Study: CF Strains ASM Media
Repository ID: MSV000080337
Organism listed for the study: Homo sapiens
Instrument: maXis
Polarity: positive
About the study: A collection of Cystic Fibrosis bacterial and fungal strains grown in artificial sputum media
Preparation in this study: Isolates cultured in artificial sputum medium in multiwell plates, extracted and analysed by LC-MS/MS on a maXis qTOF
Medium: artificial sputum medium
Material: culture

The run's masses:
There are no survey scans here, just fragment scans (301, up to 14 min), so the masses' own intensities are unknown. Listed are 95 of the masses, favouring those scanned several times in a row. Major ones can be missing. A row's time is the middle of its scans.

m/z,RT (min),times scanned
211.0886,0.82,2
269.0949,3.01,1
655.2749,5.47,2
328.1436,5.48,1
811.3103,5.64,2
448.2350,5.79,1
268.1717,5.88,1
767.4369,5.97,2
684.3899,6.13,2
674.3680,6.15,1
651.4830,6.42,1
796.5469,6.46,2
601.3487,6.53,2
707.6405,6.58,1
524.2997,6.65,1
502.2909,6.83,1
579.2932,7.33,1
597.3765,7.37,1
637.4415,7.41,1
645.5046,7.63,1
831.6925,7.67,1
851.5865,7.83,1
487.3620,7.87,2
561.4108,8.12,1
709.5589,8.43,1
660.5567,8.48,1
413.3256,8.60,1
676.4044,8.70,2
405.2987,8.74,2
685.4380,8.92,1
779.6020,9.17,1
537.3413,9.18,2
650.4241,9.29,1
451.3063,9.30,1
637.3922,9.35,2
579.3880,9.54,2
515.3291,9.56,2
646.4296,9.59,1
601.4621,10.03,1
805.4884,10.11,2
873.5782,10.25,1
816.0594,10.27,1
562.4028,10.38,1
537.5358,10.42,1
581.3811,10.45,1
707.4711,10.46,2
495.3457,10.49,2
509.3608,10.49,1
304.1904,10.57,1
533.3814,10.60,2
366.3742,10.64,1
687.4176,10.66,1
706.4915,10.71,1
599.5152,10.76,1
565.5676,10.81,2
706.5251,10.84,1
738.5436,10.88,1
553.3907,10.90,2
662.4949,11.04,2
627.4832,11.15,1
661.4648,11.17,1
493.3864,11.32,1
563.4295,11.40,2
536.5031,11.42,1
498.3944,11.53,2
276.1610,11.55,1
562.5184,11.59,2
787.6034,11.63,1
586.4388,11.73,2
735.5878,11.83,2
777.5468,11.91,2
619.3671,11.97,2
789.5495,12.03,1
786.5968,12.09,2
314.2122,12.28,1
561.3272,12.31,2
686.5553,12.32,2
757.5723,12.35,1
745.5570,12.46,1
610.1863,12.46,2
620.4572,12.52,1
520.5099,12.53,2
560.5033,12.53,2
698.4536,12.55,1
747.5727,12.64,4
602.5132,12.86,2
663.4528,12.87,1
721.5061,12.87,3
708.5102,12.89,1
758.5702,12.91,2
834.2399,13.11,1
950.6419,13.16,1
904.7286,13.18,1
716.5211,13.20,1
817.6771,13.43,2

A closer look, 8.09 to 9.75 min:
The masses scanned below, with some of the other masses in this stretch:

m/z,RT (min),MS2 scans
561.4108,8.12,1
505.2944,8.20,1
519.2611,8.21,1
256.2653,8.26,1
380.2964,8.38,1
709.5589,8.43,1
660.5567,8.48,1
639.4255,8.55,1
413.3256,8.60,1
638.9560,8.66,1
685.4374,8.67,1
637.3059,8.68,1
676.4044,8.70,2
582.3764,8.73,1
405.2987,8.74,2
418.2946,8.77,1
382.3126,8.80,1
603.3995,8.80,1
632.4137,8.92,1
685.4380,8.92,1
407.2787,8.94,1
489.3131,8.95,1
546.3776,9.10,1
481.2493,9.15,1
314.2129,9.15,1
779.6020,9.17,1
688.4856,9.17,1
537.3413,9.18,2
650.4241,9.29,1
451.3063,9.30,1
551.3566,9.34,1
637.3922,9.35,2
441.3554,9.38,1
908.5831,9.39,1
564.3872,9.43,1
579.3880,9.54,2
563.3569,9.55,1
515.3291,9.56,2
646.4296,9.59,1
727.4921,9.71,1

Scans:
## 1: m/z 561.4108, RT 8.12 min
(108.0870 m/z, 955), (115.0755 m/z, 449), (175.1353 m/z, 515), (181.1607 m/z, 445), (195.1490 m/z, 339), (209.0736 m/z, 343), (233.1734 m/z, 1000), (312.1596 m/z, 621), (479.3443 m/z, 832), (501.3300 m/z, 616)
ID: Not annotated.

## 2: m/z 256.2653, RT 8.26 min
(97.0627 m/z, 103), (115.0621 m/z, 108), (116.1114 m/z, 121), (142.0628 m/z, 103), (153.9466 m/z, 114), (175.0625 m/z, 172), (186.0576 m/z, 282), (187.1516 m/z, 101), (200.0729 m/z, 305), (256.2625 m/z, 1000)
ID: Ion formula probably C16H34NO+. A better scan would help confirm this. Much of the strong signal is not assigned to this ion.

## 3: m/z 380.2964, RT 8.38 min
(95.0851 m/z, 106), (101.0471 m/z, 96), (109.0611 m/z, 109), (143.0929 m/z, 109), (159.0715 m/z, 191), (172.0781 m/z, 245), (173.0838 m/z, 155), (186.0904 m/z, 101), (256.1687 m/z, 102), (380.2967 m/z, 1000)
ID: Ion formula probably C26H38NO+. A better scan would help confirm this.

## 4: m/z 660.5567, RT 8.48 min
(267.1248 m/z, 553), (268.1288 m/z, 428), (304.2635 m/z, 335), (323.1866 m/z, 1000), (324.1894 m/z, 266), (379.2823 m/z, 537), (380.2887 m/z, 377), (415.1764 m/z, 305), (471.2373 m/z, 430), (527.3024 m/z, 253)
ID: Ion formula probably C41H74NO5+.

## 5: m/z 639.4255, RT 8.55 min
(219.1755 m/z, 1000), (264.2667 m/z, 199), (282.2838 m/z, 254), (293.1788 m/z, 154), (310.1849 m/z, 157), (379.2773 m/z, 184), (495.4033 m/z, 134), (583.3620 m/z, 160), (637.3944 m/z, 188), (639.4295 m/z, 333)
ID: Ion formula probably C39H59O7+. Another ion of the same compound would help confirm this. Much of the strong signal is not assigned to this ion.

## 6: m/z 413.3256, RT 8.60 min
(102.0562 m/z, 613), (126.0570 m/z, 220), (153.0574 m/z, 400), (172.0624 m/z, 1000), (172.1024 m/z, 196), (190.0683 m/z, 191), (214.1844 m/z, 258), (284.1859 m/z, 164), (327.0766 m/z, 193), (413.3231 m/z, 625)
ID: Fragments with one fitting formula: 102.0562 C4H8NO2+.

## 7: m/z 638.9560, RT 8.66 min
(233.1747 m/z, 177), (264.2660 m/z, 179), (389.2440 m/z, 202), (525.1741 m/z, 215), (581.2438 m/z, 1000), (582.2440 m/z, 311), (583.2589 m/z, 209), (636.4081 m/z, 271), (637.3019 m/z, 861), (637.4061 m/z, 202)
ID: No annotation.

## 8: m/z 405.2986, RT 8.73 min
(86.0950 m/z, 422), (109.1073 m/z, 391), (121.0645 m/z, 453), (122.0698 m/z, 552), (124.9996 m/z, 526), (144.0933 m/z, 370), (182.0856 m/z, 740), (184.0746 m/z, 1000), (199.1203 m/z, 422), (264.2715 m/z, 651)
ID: Not annotated.

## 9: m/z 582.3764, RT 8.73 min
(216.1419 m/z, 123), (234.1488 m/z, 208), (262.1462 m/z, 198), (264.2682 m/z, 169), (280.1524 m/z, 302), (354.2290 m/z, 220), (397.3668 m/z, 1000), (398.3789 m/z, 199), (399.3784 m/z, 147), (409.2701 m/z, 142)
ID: Ion formula probably C28H57NO9P+. Class: Glycerophospholipids.
Fragment ions:
- 234.1488: C14H20NO2+
- 264.2682: C18H34N+
- 397.3668: C25H49O3+
- 409.2701: C20H42O6P+

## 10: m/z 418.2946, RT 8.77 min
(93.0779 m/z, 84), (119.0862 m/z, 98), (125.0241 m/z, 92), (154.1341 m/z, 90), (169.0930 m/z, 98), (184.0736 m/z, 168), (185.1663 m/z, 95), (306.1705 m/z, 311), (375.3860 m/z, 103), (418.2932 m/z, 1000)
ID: Fragments with one fitting formula: 125.0241 C6H5O3+, 119.0862 C9H11+.

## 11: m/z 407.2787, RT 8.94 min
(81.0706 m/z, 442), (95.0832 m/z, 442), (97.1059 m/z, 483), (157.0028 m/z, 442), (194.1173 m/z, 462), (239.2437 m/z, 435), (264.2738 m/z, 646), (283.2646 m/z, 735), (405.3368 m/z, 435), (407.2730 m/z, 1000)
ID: Ion formula probably C24H39O5+.

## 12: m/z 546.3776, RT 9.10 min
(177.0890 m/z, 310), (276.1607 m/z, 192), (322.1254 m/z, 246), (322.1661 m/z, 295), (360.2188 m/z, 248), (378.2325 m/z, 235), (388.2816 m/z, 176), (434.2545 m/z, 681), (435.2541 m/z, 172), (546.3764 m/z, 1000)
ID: No annotation.

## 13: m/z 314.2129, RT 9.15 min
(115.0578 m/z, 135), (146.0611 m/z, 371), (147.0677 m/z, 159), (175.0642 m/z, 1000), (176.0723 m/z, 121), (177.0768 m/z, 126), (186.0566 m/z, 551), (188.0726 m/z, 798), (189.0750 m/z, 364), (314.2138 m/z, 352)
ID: Likely formula C20H27NO2 ([M+H]+, ion C20H28NO2+). Class: Quinolines and derivatives.
Possible structures for C20H27NO2 [M+H]+ (probability):
- 1-hydroxy-2-[(Z)-undec-4-enyl]quinolin-4-one, CCCCCCC=CCCCc1cc(=O)c2ccccc2n1O, p=14%
- none of these, p=86%
Fragment ions:
- 146.0611: C9H8NO+
- 186.0566: C11H8NO2+
- 314.2138: C20H28NO2+ (precursor)

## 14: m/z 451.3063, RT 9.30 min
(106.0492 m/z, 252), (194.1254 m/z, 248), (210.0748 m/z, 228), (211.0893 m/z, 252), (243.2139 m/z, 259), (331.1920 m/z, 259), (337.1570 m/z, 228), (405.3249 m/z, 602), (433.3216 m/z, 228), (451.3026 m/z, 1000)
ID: Fragments with one fitting formula: 106.0492 C3H8NO3+.

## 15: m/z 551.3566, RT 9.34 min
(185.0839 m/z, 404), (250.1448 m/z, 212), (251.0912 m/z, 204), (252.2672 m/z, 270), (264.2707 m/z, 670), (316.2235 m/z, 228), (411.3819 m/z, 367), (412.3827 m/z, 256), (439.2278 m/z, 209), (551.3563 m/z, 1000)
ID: Ion formula probably C29H52NaO8+. A better scan would help confirm this.

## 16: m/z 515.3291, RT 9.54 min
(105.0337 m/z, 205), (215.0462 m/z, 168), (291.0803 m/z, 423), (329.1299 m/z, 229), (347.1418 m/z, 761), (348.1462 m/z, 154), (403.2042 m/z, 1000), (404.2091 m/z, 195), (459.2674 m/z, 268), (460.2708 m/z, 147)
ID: Likely formula C31H47O4P ([M+H]+, ion C31H48O4P+).
Possible structures for C31H47O4P [M+H]+ (probability):
- CC(=O)CP(=O)(Oc1ccc(C(C)(C)C)cc1C(C)(C)C)Oc1ccc(C(C)(C)C)cc1C(C)(C)C (in silico), p=6%
- CC(C)(C)c1cc2c(c(C(C)(C)C)c1)OP(=O)(O)Oc1c(cc(C(C)(C)C)cc1C(C)(C)C)CCC2, p=6%
- none of these, p=88%
Fragment ions:
- 105.0337: C7H5O+
- 215.0462: C9H12O4P+
- 291.0803: C15H16O4P+
- 329.1299: C19H22O3P+
- 347.1418: C19H24O4P+
- 403.2042: C23H32O4P+
- 459.2674: C27H40O4P+

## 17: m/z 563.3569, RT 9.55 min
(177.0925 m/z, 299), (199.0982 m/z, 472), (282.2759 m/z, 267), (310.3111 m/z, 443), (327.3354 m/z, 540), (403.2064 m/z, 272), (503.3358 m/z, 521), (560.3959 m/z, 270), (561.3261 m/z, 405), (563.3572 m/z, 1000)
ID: Mass differences fit C2H4O2 to 503.3358.

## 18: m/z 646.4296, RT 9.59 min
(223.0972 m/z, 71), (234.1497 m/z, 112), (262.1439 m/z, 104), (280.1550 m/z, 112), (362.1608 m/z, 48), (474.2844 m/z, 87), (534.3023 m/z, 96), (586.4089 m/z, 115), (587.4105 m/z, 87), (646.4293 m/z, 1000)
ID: Mass differences fit C2H4O2 to 586.4089. Candidate ion formulas, none certain: C37H60NO8+ 0.28.

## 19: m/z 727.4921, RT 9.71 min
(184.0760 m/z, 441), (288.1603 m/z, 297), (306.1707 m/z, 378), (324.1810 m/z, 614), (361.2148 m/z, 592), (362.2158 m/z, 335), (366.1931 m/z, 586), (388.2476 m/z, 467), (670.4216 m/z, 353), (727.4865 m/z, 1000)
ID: No confident match or formula.

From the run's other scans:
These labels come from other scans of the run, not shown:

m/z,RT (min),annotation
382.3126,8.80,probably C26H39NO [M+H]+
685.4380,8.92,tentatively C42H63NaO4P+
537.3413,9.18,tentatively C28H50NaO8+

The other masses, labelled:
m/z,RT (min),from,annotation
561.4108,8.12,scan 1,unassigned
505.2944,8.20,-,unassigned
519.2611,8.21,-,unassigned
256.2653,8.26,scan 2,tentatively C16H34NO+ (the spectrum may be mixed)
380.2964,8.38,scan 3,tentatively C26H38NO+
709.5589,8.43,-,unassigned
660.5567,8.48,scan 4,tentatively C41H74NO5+
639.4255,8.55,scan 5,tentatively C39H59O7+ (the spectrum may be mixed)
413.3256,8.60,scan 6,unassigned
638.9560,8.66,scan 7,unassigned
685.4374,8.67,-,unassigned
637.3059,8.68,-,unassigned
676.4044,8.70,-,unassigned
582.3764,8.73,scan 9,tentatively C28H57NO9P+
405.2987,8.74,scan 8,unassigned
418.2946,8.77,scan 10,unassigned
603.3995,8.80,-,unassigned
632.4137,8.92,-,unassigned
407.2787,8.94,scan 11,tentatively C24H39O5+
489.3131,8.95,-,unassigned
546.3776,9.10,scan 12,unassigned
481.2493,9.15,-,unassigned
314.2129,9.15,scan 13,probably C20H27NO2 [M+H]+
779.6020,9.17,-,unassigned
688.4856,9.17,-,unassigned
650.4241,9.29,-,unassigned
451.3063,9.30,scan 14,unassigned
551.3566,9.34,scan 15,tentatively C29H52NaO8+
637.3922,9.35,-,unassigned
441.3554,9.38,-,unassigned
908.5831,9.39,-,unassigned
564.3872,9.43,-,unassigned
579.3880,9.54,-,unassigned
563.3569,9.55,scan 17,unassigned
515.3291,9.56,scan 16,probably C31H47O4P [M+H]+
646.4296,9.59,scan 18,unassigned
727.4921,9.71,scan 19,unassigned